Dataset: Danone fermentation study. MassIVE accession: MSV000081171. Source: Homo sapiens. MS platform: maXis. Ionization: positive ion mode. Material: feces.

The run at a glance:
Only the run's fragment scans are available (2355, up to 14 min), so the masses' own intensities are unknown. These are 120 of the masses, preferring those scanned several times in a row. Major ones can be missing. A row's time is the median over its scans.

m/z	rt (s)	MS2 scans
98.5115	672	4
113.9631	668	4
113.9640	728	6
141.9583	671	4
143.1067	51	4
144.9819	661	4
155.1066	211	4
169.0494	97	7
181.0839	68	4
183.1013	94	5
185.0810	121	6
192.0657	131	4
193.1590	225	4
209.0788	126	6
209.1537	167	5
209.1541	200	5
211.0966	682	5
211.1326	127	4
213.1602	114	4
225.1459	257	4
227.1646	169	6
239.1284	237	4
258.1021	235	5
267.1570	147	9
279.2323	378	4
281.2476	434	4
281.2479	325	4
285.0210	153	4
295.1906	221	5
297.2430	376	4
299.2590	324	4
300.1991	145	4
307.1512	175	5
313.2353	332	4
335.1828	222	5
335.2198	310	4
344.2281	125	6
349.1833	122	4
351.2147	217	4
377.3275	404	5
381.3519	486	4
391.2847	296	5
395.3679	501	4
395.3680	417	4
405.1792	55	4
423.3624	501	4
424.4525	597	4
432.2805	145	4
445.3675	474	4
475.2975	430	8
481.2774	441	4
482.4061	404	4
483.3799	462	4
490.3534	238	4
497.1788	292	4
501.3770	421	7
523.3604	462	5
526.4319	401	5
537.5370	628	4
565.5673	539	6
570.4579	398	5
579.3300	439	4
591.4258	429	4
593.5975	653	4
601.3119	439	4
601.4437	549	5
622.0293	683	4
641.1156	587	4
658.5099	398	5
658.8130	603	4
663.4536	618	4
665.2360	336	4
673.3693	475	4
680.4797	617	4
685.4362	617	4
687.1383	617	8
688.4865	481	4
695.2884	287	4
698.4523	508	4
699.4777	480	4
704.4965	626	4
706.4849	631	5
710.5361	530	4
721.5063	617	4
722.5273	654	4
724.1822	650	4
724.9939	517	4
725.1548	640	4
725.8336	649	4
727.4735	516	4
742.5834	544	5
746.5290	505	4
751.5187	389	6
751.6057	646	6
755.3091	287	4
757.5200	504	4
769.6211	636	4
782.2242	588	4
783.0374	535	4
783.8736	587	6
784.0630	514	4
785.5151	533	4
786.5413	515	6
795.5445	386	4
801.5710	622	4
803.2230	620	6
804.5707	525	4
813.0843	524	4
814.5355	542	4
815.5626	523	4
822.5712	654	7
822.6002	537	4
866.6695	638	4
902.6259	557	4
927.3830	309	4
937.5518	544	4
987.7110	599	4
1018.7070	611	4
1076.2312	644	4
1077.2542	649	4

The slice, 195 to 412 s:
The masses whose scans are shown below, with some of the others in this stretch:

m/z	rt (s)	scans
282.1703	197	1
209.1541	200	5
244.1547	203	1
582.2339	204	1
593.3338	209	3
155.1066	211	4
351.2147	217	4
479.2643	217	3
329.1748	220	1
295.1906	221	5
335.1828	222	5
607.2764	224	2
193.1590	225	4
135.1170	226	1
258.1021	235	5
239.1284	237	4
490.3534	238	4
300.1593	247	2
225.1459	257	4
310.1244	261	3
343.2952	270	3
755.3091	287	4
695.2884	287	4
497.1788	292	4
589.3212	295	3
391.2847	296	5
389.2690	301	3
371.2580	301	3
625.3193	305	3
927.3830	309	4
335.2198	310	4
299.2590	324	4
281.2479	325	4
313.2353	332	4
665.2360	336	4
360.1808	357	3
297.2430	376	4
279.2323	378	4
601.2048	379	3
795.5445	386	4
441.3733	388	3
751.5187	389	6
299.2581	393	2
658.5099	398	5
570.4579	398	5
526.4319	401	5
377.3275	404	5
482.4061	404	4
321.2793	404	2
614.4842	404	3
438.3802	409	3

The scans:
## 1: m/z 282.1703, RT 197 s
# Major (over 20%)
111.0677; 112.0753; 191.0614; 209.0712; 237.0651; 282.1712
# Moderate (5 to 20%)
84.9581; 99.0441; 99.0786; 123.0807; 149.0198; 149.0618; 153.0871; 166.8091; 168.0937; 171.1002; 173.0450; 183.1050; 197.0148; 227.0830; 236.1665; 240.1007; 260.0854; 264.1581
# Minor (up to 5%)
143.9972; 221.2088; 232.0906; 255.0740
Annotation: Likely formula C15H23NO4 ([M+H]+, ion C15H24NO4+). Confidence 0.90.
Peaks:
99.0441 C5H7O2+
112.0753 C6H10NO+
123.0807 C8H11O+
264.1581 C15H22NO3+ (H2O lost)
282.1712 C15H24NO4+ (precursor)

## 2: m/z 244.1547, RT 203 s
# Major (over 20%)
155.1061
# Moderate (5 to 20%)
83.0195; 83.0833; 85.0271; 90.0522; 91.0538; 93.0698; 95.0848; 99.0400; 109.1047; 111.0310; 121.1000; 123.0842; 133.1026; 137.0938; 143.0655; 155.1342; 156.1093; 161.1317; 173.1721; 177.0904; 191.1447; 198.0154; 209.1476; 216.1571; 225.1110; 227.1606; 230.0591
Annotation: The ion is C12H22NO4+. Confidence 0.99.
Peaks:
91.0538 C7H7+
93.0698 C7H9+
95.0848 C7H11+
155.1061 C9H15O2+ (C3H7NO2 lost)
177.0904 C11H13O2+

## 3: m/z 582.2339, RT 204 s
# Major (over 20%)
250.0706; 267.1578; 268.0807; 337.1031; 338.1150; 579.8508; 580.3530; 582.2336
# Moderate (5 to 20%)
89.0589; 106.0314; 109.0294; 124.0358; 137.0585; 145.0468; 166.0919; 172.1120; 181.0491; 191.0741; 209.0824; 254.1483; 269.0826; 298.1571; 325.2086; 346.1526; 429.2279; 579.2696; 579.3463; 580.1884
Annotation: By mass alone: 172.1120 C12H14N+, 89.0589 C4H9O2+. Commonly read as 89.0589 (polyethylene glycol unit), though other structures fit.

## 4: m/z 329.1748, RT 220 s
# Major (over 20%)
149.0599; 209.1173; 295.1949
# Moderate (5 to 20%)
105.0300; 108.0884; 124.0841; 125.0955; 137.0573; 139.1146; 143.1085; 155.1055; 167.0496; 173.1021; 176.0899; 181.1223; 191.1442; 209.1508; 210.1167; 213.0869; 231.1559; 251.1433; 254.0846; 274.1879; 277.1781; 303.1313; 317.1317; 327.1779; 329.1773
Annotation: The ion is C20H25O4+. Confidence 0.95.
Peaks:
125.0955 C8H13O+
149.0599 C9H9O2+
155.1055 C9H15O2+
167.0496 C12H7O+
181.1223 C11H17O2+
209.1173 C12H17O3+
251.1433 C18H19O+ (C2H6O3 lost)
329.1773 C20H25O4+ (precursor)

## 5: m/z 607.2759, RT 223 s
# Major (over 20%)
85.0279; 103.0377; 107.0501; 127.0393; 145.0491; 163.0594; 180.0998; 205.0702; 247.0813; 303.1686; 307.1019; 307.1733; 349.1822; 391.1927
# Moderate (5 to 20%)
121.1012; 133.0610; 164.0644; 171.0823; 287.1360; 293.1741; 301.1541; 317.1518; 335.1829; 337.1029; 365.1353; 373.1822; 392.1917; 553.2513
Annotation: Likely formula C31H42O12 ([M+H]+, ion C31H43O12+). Confidence 0.90.
Peaks:
85.0279 C4H5O2+
121.1012 C9H13+
127.0393 C6H7O3+
145.0491 C6H9O4+
163.0594 C6H11O5+
205.0702 C8H13O6+
247.0813 C10H15O7+
293.1741 C17H25O4+
307.1019 C12H19O9+
307.1733 C14H27O7+
317.1518 C22H21O2+

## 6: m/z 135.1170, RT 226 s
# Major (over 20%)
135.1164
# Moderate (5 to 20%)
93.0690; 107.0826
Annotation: The ion is C10H15+. Confidence 0.99.
Peaks:
93.0690 C7H9+ (C3H6 lost)
135.1164 C10H15+ (precursor)

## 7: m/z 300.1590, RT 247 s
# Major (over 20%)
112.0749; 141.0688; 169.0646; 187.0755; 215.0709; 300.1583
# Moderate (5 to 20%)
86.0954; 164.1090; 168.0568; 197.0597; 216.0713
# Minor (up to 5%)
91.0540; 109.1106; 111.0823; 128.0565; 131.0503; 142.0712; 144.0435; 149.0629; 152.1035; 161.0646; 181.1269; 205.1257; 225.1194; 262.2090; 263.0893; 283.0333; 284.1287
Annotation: The ion is C18H22NO3+. Confidence 0.91.
Ranked candidates for C18H21NO3 [M+H]+:
O=c1oc2c(CN3CCCCC3)c(O)ccc2c2c1CCC2: 0.10
O=C(c1coc2ccc(O)c(CN3CCCCC3)c12)C1CC1: 0.05
none of these: 0.85
Peaks:
86.0954 C5H12N+
91.0540 C7H7+
112.0749 C6H10NO+
141.0688 C11H9+
144.0435 C9H6NO+
168.0568 C12H8O+•
169.0646 C12H9O+
187.0755 C12H11O2+
197.0597 C13H9O2+
215.0709 C13H11O3+ (C5H11N lost)
284.1287 C17H18NO3+ (CH4 lost)
300.1583 C18H22NO3+ (precursor)

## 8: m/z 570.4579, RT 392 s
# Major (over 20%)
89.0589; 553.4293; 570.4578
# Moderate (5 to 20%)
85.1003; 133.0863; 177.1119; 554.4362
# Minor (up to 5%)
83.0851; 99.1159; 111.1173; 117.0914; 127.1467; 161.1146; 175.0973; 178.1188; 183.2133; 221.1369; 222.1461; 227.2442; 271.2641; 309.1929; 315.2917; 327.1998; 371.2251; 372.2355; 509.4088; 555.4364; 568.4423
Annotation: Likely formula C29H60O9 ([M+NH4]+, ion C29H64NO9+). Confidence 0.95.
Ranked candidates for C29H60O9 [M+NH4]+:
CCCCCCCCCCCCCOCCOCCOCCOCCOCCOCCOCCOCCO: 0.33
CC(C)CCCCCCCCCCOCCOCCOCCOCCOCCOCCOCCOCCO: 0.07
none of these: 0.60
Peaks:
85.1003 C6H13+
89.0589 C4H9O2+
99.1159 C7H15+
117.0914 C6H13O2+
133.0863 C6H13O3+
177.1119 C8H17O4+
327.1998 C14H31O8+
553.4293 C29H61O9+ (NH3 lost)
570.4578 C29H64NO9+ (precursor)

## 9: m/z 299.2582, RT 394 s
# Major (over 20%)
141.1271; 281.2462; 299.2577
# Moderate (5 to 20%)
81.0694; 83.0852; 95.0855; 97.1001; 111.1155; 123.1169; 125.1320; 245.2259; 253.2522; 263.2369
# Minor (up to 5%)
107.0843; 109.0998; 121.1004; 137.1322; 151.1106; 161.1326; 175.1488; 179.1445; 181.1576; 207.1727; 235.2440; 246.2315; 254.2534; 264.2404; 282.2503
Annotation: The ion is C18H35O3+. Confidence 1.00.
Peaks:
81.0694 C6H9+
83.0852 C6H11+
95.0855 C7H11+
97.1001 C7H13+
121.1004 C9H13+
123.1169 C9H15+
125.1320 C9H17+
137.1322 C10H17+
141.1271 C9H17O+
151.1106 C10H15O+
161.1326 C12H17+
181.1576 C12H21O+
245.2259 C18H29+ (3 H2O lost)
253.2522 C17H33O+ (CH2O2 lost)
263.2369 C18H31O+ (2 H2O lost)
281.2462 C18H33O2+ (H2O lost)
299.2577 C18H35O3+ (precursor)

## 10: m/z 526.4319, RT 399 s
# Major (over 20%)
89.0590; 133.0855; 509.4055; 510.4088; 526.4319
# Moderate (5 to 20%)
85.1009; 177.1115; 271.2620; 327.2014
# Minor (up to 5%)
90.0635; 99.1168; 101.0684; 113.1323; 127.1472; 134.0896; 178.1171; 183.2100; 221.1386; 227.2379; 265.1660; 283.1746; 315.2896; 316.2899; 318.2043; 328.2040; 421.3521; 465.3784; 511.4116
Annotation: Likely formula C27H56O8 ([M+NH4]+, ion C27H60NO8+). Confidence 0.92.
Ranked candidates for C27H56O8 [M+NH4]+:
CCCCCCCCCCCCCOCCOCCOCCOCCOCCOCCOCCO: 0.23
CC(C)CCCCCCCCCCOCCOCCOCCOCCOCCOCCOCCO: 0.16
none of these: 0.61
Peaks:
85.1009 C6H13+
99.1168 C7H15+
113.1323 C8H17+
271.2620 C17H35O2+
327.2014 C14H31O8+
509.4055 C27H57O8+ (NH3 lost)
526.4319 C27H60NO8+ (precursor)

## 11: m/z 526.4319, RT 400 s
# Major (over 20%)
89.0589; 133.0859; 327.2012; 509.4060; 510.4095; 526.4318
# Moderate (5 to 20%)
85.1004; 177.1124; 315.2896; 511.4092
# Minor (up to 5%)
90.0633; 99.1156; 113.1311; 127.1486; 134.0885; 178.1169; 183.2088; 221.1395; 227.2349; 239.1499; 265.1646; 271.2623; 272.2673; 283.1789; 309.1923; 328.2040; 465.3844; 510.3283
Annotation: Likely formula C27H56O8 ([M+NH4]+, ion C27H60NO8+). Confidence 0.92.
Ranked candidates for C27H56O8 [M+NH4]+:
CCCCCCCCCCCCCOCCOCCOCCOCCOCCOCCOCCO: 0.23
CC(C)CCCCCCCCCCOCCOCCOCCOCCOCCOCCOCCO: 0.16
none of these: 0.61
Peaks:
85.1004 C6H13+
271.2623 C17H35O2+
327.2012 C14H31O8+
509.4060 C27H57O8+ (NH3 lost)
526.4318 C27H60NO8+ (precursor)

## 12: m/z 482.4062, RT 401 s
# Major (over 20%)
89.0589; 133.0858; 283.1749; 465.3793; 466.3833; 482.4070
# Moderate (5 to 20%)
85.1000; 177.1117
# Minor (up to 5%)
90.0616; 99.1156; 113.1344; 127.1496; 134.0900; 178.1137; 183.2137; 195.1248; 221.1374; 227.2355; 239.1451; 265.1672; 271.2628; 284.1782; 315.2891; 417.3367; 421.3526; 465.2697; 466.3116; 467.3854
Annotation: Likely formula C25H52O7 ([M+NH4]+, ion C25H56NO7+). Confidence 0.90.
Ranked candidates for C25H52O7 [M+NH4]+:
CCCCCCCCCCCCCOCCOCCOCCOCCOCCOCCO: 0.33
CC(C)CCCCCCCCCCOCCOCCOCCOCCOCCOCCO: 0.15
none of these: 0.52
Peaks:
283.1749 C12H27O7+
465.3793 C25H53O7+ (NH3 lost)
482.4070 C25H56NO7+ (precursor)

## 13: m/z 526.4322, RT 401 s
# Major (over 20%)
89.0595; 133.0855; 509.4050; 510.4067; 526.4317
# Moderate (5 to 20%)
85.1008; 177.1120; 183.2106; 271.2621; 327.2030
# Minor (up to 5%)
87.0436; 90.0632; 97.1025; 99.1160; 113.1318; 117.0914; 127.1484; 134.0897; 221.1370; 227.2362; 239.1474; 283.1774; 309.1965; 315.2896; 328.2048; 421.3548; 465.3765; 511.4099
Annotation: Likely formula C27H56O8 ([M+NH4]+, ion C27H60NO8+). Confidence 0.92.
Ranked candidates for C27H56O8 [M+NH4]+:
CCCCCCCCCCCCCOCCOCCOCCOCCOCCOCCOCCO: 0.23
CC(C)CCCCCCCCCCOCCOCCOCCOCCOCCOCCOCCO: 0.16
none of these: 0.61
Peaks:
85.1008 C6H13+
183.2106 C13H27+
271.2621 C17H35O2+
509.4050 C27H57O8+ (NH3 lost)
526.4317 C27H60NO8+ (precursor)

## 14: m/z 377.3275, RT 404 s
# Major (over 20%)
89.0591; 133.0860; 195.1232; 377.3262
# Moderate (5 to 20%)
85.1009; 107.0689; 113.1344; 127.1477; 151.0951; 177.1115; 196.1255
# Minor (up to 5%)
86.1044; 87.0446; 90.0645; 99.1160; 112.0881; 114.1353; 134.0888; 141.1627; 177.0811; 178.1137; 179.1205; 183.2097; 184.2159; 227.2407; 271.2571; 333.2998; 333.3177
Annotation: Likely formula C21H44O5 ([M+H]+, ion C21H45O5+). Confidence 0.99.
Ranked candidates for C21H44O5 [M+H]+:
2-[2-[2-(2-tridecoxyethoxy)ethoxy]ethoxy]ethanol, CCCCCCCCCCCCCOCCOCCOCCOCCO: 0.43
2-[2-[2-[2-(11-methyldodecoxy)ethoxy]ethoxy]ethoxy]ethanol, CC(C)CCCCCCCCCCOCCOCCOCCOCCO: 0.05
none of these: 0.52
Peaks:
85.1009 C6H13+
127.1477 C9H19+
183.2097 C13H27+
195.1232 C8H19O5+
377.3262 C21H45O5+ (precursor)

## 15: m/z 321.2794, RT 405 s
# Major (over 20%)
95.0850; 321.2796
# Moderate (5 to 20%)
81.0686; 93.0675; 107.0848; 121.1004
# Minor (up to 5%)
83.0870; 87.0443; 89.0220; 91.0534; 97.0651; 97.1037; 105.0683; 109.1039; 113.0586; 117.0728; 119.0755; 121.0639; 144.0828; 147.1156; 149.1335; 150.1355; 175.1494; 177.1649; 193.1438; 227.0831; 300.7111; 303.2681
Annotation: The ion is C21H37O2+. Confidence 1.00.
Peaks:
87.0443 C4H7O2+
91.0534 C7H7+
95.0850 C7H11+
97.0651 C6H9O+
107.0848 C8H11+
113.0586 C6H9O2+
121.0639 C8H9O+
121.1004 C9H13+
303.2681 C21H35O+ (H2O lost)
321.2796 C21H37O2+ (precursor)

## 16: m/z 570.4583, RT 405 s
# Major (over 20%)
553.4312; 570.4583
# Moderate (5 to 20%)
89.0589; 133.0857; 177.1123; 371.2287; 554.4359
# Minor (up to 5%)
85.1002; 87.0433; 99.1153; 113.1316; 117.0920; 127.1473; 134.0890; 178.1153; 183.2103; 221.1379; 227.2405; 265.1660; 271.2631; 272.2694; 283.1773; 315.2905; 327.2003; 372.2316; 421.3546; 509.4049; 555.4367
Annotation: Likely formula C29H60O9 ([M+NH4]+, ion C29H64NO9+). Confidence 0.97.
Ranked candidates for C29H60O9 [M+NH4]+:
CCCCCCCCCCCCCOCCOCCOCCOCCOCCOCCOCCOCCO: 0.33
CC(C)CCCCCCCCCCOCCOCCOCCOCCOCCOCCOCCOCCO: 0.07
none of these: 0.60
Peaks:
85.1002 C6H13+
89.0589 C4H9O2+
133.0857 C6H13O3+
177.1123 C8H17O4+
183.2103 C13H27+
221.1379 C10H21O5+
271.2631 C17H35O2+
371.2287 C16H35O9+
509.4049 C27H57O8+ (C2H7NO lost)
553.4312 C29H61O9+ (NH3 lost)
570.4583 C29H64NO9+ (precursor)

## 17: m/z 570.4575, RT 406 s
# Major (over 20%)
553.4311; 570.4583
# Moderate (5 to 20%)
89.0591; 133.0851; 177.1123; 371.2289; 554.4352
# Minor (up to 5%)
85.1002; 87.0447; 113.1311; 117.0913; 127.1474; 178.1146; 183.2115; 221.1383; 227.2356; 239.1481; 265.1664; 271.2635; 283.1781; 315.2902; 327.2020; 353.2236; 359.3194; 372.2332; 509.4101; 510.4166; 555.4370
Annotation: Likely formula C29H60O9 ([M+NH4]+, ion C29H64NO9+). Confidence 0.97.
Ranked candidates for C29H60O9 [M+NH4]+:
CCCCCCCCCCCCCOCCOCCOCCOCCOCCOCCOCCOCCO: 0.33
CC(C)CCCCCCCCCCOCCOCCOCCOCCOCCOCCOCCOCCO: 0.07
none of these: 0.60
Peaks:
85.1002 C6H13+
89.0591 C4H9O2+
133.0851 C6H13O3+
177.1123 C8H17O4+
221.1383 C10H21O5+
271.2635 C17H35O2+
553.4311 C29H61O9+ (NH3 lost)
570.4583 C29H64NO9+ (precursor)

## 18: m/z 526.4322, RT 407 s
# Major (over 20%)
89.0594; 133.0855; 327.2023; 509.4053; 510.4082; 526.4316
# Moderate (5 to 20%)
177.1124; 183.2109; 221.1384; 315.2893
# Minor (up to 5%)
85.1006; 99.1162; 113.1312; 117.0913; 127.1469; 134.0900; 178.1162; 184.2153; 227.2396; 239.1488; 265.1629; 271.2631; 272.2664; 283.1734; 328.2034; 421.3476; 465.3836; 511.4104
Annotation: Likely formula C27H56O8 ([M+NH4]+, ion C27H60NO8+). Confidence 0.92.
Ranked candidates for C27H56O8 [M+NH4]+:
CCCCCCCCCCCCCOCCOCCOCCOCCOCCOCCOCCO: 0.23
CC(C)CCCCCCCCCCOCCOCCOCCOCCOCCOCCOCCO: 0.16
none of these: 0.61
Peaks:
183.2109 C13H27+
271.2631 C17H35O2+
327.2023 C14H31O8+
509.4053 C27H57O8+ (NH3 lost)
526.4316 C27H60NO8+ (precursor)

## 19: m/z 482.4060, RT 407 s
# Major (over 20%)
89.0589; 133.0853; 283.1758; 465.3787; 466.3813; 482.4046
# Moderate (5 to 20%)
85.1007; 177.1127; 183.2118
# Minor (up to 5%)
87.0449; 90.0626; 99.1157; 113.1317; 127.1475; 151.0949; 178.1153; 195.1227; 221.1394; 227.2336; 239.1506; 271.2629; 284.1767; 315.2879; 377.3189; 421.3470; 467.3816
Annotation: Likely formula C25H52O7 ([M+NH4]+, ion C25H56NO7+). Confidence 0.90.
Ranked candidates for C25H52O7 [M+NH4]+:
CCCCCCCCCCCCCOCCOCCOCCOCCOCCOCCO: 0.33
CC(C)CCCCCCCCCCOCCOCCOCCOCCOCCOCCO: 0.15
none of these: 0.52
Peaks:
85.1007 C6H13+
283.1758 C12H27O7+
465.3787 C25H53O7+ (NH3 lost)
482.4046 C25H56NO7+ (precursor)

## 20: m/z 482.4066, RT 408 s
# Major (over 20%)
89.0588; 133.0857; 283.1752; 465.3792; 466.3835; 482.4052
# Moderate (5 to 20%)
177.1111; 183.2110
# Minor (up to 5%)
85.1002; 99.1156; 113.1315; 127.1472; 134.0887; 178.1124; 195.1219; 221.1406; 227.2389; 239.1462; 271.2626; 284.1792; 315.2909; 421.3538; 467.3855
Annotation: Likely formula C25H52O7 ([M+NH4]+, ion C25H56NO7+). Confidence 0.90.
Ranked candidates for C25H52O7 [M+NH4]+:
CCCCCCCCCCCCCOCCOCCOCCOCCOCCOCCO: 0.33
CC(C)CCCCCCCCCCOCCOCCOCCOCCOCCOCCO: 0.15
none of these: 0.52
Peaks:
183.2110 C13H27+
283.1752 C12H27O7+
465.3792 C25H53O7+ (NH3 lost)
482.4052 C25H56NO7+ (precursor)

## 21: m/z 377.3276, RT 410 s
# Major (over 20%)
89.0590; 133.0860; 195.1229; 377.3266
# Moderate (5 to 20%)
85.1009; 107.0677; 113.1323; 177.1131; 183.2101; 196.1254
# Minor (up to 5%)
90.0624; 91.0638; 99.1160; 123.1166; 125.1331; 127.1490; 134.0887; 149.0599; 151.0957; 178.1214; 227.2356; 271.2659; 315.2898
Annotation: The ion is C21H45O5+. Confidence 1.00.
Peaks:
85.1009 C6H13+
113.1323 C8H17+
151.0957 C6H15O4+
183.2101 C13H27+
195.1229 C8H19O5+
377.3266 C21H45O5+ (precursor)

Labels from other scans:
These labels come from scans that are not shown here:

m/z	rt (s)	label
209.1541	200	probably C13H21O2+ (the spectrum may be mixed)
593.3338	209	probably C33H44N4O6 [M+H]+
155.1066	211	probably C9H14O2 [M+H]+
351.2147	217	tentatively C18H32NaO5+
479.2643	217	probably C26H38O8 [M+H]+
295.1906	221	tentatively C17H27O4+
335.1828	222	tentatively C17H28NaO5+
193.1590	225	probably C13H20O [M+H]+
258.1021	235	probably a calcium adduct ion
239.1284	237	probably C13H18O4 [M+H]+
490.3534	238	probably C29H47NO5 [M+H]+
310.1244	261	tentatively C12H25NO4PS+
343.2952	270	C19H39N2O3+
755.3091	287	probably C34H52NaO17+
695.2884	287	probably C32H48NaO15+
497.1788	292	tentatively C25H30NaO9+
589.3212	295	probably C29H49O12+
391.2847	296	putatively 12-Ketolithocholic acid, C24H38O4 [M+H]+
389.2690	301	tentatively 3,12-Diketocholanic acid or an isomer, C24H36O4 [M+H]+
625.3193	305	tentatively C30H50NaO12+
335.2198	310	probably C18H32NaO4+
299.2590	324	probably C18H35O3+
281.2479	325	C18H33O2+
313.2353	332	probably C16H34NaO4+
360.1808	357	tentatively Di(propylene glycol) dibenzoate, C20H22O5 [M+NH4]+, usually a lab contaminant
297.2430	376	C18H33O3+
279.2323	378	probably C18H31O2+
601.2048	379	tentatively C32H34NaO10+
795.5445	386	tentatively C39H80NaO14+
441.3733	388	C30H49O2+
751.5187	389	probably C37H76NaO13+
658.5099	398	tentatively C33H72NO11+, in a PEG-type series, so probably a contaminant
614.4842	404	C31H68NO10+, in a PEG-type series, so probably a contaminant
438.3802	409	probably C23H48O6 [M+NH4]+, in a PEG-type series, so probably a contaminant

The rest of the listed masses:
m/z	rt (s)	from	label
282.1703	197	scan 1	probably C15H23NO4 [M+H]+
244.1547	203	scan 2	C12H22NO4+
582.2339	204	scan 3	not assigned
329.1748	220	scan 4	C20H25O4+
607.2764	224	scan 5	probably C31H42O12 [M+H]+
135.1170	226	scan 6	C10H15+
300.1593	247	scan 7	C18H22NO3+
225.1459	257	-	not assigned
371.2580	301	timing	probably [M+H-H2O]+ of the molecule that gives 389.2690 (tentatively 3,12-Diketocholanic acid or an isomer)
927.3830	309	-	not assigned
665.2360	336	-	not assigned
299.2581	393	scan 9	C18H35O3+
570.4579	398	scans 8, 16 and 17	probably C29H60O9 [M+NH4]+, in a PEG-type series, so probably a contaminant
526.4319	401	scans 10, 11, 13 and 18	probably C27H56O8 [M+NH4]+, in a PEG-type series, so probably a contaminant
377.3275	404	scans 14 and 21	probably C21H44O5 [M+H]+, in a PEG-type series, so probably a contaminant
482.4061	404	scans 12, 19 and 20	probably C25H52O7 [M+NH4]+, in a PEG-type series, so probably a contaminant
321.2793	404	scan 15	C21H37O2+

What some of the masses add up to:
- At 301 s, 2 masses probably come from one molecule, tentatively 3,12-Diketocholanic acid or an isomer (C24H36O4): 389.2690 [M+H]+ and 371.2580 [M+H-H2O]+.